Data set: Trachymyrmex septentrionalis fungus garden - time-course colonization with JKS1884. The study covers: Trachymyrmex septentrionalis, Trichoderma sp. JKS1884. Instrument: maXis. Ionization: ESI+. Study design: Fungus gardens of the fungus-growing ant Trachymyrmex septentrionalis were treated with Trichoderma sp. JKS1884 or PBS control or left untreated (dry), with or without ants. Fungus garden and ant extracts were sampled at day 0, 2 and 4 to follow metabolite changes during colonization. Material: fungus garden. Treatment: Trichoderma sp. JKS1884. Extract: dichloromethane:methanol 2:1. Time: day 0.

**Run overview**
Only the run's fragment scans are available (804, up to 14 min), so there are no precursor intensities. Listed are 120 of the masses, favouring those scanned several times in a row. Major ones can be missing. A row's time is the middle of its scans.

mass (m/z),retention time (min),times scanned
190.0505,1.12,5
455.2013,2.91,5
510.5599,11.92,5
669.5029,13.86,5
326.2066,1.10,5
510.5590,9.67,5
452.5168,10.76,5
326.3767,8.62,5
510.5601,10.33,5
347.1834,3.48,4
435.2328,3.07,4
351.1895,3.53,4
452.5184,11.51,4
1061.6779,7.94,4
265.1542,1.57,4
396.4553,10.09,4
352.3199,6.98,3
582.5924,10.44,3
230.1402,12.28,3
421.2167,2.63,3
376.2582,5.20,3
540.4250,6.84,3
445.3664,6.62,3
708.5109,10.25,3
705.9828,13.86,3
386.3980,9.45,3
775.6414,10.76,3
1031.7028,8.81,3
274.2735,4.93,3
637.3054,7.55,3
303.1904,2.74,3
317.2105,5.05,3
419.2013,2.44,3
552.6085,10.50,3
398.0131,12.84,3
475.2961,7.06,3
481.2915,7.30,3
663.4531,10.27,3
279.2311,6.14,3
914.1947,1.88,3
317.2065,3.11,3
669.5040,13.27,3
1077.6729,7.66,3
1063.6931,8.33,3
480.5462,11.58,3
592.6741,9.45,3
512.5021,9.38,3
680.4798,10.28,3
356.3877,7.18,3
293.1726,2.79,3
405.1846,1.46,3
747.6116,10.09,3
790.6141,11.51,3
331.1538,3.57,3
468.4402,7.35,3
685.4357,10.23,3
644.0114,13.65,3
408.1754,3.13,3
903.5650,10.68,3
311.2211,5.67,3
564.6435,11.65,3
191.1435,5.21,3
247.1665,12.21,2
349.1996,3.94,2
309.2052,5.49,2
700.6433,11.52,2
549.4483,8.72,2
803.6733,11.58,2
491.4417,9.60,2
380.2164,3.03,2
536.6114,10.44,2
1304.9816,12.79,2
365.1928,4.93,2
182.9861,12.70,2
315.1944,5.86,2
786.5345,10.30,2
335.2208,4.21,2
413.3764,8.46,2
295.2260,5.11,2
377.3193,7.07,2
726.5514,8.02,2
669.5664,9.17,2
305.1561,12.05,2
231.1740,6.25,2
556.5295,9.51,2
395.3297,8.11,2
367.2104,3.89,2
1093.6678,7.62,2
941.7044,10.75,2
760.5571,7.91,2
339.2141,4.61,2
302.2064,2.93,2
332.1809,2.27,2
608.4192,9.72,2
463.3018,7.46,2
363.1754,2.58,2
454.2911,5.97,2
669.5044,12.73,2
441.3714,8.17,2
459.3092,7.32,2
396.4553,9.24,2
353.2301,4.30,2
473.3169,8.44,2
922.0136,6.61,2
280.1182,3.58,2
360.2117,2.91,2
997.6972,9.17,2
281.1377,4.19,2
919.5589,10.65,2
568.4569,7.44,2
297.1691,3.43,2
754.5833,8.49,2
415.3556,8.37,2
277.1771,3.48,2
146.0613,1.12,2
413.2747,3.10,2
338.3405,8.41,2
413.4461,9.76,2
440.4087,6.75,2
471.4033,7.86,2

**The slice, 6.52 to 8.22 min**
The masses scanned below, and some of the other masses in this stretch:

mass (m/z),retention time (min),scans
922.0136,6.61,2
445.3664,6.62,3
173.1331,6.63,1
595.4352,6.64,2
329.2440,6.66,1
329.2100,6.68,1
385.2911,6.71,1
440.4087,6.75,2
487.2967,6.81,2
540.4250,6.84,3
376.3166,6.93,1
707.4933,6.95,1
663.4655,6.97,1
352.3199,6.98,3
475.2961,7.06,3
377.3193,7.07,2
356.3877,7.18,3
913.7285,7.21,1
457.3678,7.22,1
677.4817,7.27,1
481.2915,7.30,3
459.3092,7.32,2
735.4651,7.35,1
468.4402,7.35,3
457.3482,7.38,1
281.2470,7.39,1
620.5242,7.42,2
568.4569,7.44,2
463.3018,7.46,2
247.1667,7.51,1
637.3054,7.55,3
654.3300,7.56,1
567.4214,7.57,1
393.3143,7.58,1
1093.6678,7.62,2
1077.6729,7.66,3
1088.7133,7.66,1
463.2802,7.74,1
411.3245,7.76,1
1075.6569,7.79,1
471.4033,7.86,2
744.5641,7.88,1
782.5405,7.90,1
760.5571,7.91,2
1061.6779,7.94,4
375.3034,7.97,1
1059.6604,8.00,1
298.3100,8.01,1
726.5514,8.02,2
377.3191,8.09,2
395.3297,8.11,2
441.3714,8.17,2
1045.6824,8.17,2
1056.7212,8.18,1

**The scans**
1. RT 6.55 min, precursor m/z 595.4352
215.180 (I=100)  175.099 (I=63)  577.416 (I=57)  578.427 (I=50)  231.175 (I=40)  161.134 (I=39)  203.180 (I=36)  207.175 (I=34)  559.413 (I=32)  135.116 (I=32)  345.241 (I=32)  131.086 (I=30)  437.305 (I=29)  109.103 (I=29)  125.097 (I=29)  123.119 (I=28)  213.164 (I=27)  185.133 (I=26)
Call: By mass alone: 161.134 C12H17+, 131.086 C10H11+, 125.097 C8H13O+.

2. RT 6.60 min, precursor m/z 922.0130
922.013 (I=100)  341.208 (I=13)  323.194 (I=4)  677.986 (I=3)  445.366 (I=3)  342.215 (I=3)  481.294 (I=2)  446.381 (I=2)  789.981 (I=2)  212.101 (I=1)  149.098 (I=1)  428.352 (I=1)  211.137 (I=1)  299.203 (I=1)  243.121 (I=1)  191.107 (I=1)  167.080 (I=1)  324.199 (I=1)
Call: Precursor loses C5H8O4 to 789.981. By mass alone: 149.098 C10H13O+.

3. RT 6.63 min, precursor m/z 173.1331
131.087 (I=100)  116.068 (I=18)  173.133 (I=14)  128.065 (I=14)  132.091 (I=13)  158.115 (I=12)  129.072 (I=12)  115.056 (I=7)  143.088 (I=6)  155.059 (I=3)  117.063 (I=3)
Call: Candidate ion formulas, none certain: C13H17+ 0.52. Under C13H17+: fragment formulas: 131.087 C10H11+, 129.072 C10H9+, 115.056 C9H7+. Precursor loses C3H6 to 131.087.

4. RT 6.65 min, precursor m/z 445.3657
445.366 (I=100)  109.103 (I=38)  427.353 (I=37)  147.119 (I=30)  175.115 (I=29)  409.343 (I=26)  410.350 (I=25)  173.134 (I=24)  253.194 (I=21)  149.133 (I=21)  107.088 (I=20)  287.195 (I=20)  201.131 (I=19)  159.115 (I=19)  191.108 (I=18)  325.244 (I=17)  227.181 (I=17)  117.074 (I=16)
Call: By mass alone: 173.134 C13H17+, 149.133 C11H17+, 147.119 C11H15+, 109.103 C8H13+.

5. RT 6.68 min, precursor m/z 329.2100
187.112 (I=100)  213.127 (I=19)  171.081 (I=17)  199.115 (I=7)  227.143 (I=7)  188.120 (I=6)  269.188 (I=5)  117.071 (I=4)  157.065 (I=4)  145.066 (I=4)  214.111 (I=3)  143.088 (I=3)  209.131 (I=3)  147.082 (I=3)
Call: [M+H]+ of C21H28O3; best candidate, uncertain: methyl 7-oxodehydroabietate, COC(=O)C1(C)CCCC2(C)c3ccc(C(C)C)cc3C(=O)CC12. Class: Prenol lipids.
Structure candidates for C21H28O3 [M+H]+, most likely first:
- methyl 7-oxodehydroabietate, COC(=O)C1(C)CCCC2(C)c3ccc(C(C)C)cc3C(=O)CC12 (52%)
- Cc1c(C(C)C)ccc2c1C(=O)CC1C(C)(C(=O)O)CCCC21C (4%)
- not listed (44%)
Peak formulas, by exact mass:
- 227.143 C16H19O+ (C5H10O2 lost)
- 187.112 C13H15O+ (C8H14O2 lost)
- 171.081 C12H11O+ (C9H18O2 lost)
- 157.065 C11H9O+ (C10H20O2 lost)
- 117.071 C9H9+

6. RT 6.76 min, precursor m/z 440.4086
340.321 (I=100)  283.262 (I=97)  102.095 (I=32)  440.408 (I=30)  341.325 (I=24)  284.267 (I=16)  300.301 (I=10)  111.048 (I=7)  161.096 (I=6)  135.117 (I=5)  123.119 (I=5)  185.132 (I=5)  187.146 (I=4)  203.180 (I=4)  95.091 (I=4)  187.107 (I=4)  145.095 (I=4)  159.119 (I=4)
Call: Best ion formula, uncertain: C27H54NO3+. A better scan would help confirm this.

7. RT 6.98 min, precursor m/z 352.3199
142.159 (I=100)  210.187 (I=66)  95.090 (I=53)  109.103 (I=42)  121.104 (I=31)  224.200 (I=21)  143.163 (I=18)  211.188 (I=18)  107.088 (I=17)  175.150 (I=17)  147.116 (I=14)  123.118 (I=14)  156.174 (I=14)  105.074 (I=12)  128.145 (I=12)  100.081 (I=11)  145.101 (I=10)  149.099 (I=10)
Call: The ion is C22H42NO2+. A better scan would help confirm this.

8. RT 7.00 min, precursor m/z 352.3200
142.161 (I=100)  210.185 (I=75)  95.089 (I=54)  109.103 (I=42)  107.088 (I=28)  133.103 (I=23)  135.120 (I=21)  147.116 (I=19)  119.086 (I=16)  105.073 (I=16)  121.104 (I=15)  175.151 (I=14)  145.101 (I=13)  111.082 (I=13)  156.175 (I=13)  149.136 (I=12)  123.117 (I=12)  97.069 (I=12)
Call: The ion is C22H42NO2+. A better scan would help confirm this.

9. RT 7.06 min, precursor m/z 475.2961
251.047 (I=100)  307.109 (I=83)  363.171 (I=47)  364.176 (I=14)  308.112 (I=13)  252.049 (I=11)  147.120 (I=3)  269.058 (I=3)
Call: Ion C28H44O4P+, likely [M+H]+ of C28H43O4P; structure open. Class: Organic phosphoric acids and derivatives.
Peak formulas, by exact mass:
- 363.171 C20H28O4P+ (C8H16 lost)
- 307.109 C16H20O4P+ (C12H24 lost)
- 251.047 C12H12O4P+

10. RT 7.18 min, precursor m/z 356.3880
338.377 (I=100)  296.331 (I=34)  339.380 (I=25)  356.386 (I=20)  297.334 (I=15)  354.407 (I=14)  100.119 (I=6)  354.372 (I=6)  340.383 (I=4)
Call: The ion is C23H50NO+. A better scan would help confirm this.

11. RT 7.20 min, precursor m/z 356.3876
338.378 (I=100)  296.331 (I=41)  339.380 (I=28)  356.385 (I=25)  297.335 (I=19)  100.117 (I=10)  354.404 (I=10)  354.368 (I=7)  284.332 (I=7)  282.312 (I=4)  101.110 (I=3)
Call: Ion C23H50NO+, likely [M+H]+ of C23H49NO; structure open.

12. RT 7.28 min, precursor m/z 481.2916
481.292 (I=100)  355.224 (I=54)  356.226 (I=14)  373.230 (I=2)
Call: Ion C28H42NaO5+, likely [M+Na]+ of C28H42O5; structure open.
Peak formulas, by exact mass:
- 481.292 C28H42NaO5+ (precursor)
- 355.224 C21H32NaO3+ (C7H10O2 lost)

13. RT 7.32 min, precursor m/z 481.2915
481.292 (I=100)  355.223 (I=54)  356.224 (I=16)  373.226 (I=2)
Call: Best ion formula, uncertain: C28H42NaO5+. A better scan would help confirm this.

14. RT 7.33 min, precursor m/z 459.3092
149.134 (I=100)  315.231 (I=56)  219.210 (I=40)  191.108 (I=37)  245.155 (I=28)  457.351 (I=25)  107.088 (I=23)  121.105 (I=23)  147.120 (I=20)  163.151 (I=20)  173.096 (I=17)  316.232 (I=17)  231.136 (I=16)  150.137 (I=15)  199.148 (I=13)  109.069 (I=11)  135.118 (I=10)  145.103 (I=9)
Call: Elutes with scan 12, and together they fit one molecule, C28H42O5, as [M+Na]+ there and [M+H]+ here. The ion is then C28H43O5+.

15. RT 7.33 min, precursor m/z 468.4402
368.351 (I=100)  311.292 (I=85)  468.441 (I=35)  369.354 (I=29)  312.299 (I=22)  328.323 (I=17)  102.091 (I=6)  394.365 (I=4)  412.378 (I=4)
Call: The ion is C29H58NO3+. A better scan would help confirm this.

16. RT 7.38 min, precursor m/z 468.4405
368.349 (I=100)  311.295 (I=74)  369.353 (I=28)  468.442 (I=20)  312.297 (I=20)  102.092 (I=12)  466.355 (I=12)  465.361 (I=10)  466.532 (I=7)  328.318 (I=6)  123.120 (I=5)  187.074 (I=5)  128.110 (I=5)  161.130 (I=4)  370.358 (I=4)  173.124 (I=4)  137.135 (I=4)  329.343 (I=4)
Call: The ion is C29H58NO3+. A better scan would help confirm this.

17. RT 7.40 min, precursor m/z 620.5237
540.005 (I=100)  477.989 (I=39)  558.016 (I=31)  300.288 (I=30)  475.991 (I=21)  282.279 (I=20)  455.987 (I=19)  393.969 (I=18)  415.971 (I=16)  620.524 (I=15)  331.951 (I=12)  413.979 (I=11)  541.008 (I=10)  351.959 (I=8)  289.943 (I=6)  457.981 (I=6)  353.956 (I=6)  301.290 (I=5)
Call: Best ion formula, uncertain: C38H70NO5+. Much of the strong signal is not assigned to this ion.

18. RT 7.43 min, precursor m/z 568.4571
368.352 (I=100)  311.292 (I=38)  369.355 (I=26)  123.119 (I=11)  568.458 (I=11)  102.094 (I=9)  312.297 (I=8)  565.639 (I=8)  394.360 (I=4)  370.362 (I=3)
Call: Best ion formula, uncertain: C33H62NO6+. A better scan would help confirm this.

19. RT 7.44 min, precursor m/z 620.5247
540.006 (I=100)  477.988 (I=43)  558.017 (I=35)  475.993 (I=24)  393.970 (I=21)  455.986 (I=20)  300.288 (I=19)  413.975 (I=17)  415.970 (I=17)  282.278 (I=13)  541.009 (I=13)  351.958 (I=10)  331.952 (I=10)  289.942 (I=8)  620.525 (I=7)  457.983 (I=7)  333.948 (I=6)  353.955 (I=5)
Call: Best ion formula, uncertain: C38H70NO5+. Much of the strong signal is not assigned to this ion.

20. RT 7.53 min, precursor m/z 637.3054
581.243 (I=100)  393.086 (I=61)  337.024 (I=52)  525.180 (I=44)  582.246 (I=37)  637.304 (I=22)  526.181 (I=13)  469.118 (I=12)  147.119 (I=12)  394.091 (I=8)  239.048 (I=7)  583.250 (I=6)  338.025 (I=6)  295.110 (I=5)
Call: Best ion formula, uncertain: C33H51O8P2+.
Structure candidates for C33H50O8P2 [M+H]+, most likely first:
- CC(C)(C)c1ccc(OP2(=O)OCC3(CO2)COP(=O)(Oc2ccc(C(C)(C)C)cc2C(C)(C)C)OC3)c(C(C)(C)C)c1 (47%)
- not listed (53%)
Peak formulas, by exact mass:
- 637.304 C33H51O8P2+ (precursor)
- 581.243 C29H43O8P2+ (C4H8 lost)
- 525.180 C25H35O8P2+ (C8H16 lost)
- 469.118 C21H27O8P2+ (C12H24 lost)
- 393.086 C15H23O8P2+
- 337.024 C11H15O8P2+
- 239.048 C11H12O4P+

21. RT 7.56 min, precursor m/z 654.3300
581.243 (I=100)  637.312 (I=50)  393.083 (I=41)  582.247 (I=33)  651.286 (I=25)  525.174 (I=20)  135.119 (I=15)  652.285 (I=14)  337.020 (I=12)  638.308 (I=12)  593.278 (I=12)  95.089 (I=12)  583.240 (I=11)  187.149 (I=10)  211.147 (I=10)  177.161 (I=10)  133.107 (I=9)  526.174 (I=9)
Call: [M+NH4]+ of C33H50O8P2; best candidate, uncertain: CC(C)(C)c1ccc(OP2(=O)OCC3(CO2)COP(=O)(Oc2ccc(C(C)(C)C)cc2C(C)(C)C)OC3)c(C(C)(C)C)c1. A better scan would help confirm this.
Structure candidates for C33H50O8P2 [M+NH4]+, most likely first:
- CC(C)(C)c1ccc(OP2(=O)OCC3(CO2)COP(=O)(Oc2ccc(C(C)(C)C)cc2C(C)(C)C)OC3)c(C(C)(C)C)c1 (60%)
- not listed (40%)
Peak formulas, by exact mass:
- 638.308 C32H50NO8P2+ (CH4 lost)
- 637.312 C33H51O8P2+ (NH3 lost)
- 581.243 C29H43O8P2+ (C4H11N lost)
- 211.147 C9H24O3P+
- 187.149 C14H19+

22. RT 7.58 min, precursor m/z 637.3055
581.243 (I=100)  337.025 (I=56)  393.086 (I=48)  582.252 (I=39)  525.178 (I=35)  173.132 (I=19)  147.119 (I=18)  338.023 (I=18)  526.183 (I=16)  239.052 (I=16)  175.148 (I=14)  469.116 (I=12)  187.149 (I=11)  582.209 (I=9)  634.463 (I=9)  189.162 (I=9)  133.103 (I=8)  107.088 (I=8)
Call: Comes out with scan 21, and the two masses fit one molecule, C33H50O8P2, as [M+NH4]+ there and [M+H]+ here. The ion is then C33H51O8P2+.
Structure candidates for C33H50O8P2 [M+H]+, most likely first:
- CC(C)(C)c1ccc(OP2(=O)OCC3(CO2)COP(=O)(Oc2ccc(C(C)(C)C)cc2C(C)(C)C)OC3)c(C(C)(C)C)c1 (47%)
- not listed (53%)
Peak formulas, by exact mass:
- 582.252 C29H44O8P2+•
- 581.243 C29H43O8P2+ (C4H8 lost)
- 393.086 C15H23O8P2+
- 337.025 C11H15O8P2+
- 187.149 C14H19+
- 175.148 C13H19+

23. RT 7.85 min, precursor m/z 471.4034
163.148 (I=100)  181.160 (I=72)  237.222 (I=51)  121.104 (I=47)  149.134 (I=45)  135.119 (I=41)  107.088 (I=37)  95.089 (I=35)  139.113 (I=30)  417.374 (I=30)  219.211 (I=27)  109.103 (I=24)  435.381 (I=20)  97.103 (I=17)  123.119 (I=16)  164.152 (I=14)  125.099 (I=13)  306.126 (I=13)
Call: Tentatively 14-(14-hydroxytetradecanoyloxy)tetradecanoic acid, O=C(O)CCCCCCCCCCCCCOC(=O)CCCCCCCCCCCCCO or a related isomer (C28H54O5, [M+H]+).
Peak formulas, by exact mass:
- 417.374 C28H49O2+ (3 H2O lost)
- 237.222 C16H29O+
- 219.211 C16H27+
- 181.160 C12H21O+
- 163.148 C12H19+
- 149.134 C11H17+
- 139.113 C9H15O+
- 123.119 C9H15+

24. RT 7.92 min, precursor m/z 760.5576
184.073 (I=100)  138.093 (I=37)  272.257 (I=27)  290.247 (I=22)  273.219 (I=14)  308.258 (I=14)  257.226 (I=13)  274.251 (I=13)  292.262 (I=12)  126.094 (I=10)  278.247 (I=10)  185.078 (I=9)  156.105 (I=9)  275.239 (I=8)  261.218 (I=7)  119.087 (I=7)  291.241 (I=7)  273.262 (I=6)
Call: By mass alone: 119.087 C9H11+.

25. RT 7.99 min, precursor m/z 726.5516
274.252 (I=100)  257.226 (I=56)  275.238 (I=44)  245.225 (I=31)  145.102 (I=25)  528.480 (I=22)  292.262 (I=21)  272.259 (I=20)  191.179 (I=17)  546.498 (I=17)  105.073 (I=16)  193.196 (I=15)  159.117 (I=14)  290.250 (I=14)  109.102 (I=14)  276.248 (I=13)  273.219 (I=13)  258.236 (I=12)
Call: Ion C41H76NO9+, likely [M+H]+ of C41H75NO9; structure open. Class: Sphingolipids.
Peak formulas, by exact mass:
- 528.480 C35H62NO2+ (C6H14O7 lost)
- 290.250 C19H32NO+
- 276.248 C19H32O+•
- 275.238 C19H31O+
- 272.259 C16H34NO2+
- 258.236 C19H30+•
- 193.196 C14H25+
- 191.179 C14H23+
- 159.117 C12H15+
- 145.102 C11H13+
- 109.102 C8H13+

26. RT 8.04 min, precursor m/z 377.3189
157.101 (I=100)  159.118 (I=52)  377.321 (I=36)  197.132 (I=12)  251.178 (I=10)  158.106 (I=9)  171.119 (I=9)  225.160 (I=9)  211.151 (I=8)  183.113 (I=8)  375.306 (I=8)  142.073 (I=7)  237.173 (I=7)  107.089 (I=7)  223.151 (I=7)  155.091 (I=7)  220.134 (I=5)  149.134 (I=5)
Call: Best ion formula, uncertain: C28H41+. A better scan would help confirm this.
Peak formulas, by exact mass:
- 377.321 C28H41+ (precursor)
- 159.118 C12H15+
- 157.101 C12H13+
- 149.134 C11H17+

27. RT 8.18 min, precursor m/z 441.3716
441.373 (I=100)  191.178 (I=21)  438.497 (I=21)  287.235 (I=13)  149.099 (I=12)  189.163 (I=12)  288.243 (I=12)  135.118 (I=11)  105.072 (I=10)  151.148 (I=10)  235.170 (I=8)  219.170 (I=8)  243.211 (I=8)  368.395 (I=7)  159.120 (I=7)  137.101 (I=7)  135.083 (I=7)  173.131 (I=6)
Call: Best ion formula, uncertain: C30H49O2+.

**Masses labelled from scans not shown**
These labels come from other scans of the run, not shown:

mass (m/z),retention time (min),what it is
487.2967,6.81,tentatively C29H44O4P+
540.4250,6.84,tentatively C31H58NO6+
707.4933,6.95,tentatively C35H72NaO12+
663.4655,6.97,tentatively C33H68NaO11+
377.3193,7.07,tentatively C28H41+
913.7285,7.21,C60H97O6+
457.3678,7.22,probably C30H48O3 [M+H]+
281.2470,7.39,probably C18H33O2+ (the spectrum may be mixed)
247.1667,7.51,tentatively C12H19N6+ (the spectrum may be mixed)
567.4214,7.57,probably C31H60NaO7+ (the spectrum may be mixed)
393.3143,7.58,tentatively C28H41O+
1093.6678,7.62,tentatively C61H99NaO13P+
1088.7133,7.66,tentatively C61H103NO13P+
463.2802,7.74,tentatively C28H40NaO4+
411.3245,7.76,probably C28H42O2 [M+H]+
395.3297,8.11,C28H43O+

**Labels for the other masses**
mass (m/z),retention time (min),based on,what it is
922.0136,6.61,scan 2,unlabelled
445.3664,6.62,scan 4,unlabelled
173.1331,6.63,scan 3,unlabelled
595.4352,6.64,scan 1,unlabelled
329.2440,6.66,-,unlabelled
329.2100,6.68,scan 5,"tentatively methyl 7-oxodehydroabietate, C21H28O3 [M+H]+"
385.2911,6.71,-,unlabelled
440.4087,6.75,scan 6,tentatively C27H54NO3+
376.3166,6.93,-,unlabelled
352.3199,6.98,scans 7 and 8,probably C22H42NO2+
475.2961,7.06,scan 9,probably C28H43O4P [M+H]+
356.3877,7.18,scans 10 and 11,probably C23H49NO [M+H]+
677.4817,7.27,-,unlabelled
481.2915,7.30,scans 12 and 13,probably C28H42O5 [M+Na]+
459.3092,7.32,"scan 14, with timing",probably [M+H]+ of the molecule that gives 481.2915 (C28H42O5)
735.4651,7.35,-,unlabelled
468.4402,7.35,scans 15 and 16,probably C29H58NO3+
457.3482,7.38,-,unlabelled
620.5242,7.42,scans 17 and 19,tentatively C38H70NO5+ (the spectrum may be mixed)
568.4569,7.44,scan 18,tentatively C33H62NO6+
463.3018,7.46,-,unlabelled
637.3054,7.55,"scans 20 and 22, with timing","probably [M+H]+ of the molecule that gives 654.3300 (C33H50O8P2), usually a lab contaminant"
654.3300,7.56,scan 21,"tentatively CC(C)(C)c1ccc(OP2(=O)OCC3(CO2)COP(=O)(Oc2ccc(C(C)(C)C)cc2C(C)(C)C)OC3)c(C(C)(C)C)c1, C33H50O8P2 [M+NH4]+, usually a lab contaminant"
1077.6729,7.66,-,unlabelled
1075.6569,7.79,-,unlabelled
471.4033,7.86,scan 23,"tentatively 14-(14-hydroxytetradecanoyloxy)tetradecanoic acid or an isomer, C28H54O5 [M+H]+"
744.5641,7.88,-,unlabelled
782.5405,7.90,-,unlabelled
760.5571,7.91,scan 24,unlabelled
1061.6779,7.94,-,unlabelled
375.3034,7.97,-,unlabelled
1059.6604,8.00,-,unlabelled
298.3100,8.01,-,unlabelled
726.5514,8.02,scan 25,probably C41H75NO9 [M+H]+
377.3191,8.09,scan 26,tentatively C28H41+
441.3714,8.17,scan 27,tentatively C30H49O2+
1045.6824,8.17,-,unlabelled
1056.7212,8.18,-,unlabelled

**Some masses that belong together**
- At 7.30 min, 2 masses probably come from one molecule, C28H42O5: 481.2915 [M+Na]+ and 459.3092 [M+H]+.
- At 7.56 min, 2 masses probably come from one molecule, tentatively CC(C)(C)c1ccc(OP2(=O)OCC3(CO2)COP(=O)(Oc2ccc(C(C)(C)C)cc2C(C)(C)C)OC3)c(C(C)(C)C)c1 (C33H50O8P2), usually a lab contaminant: 654.3300 [M+NH4]+ and 637.3054 [M+H]+.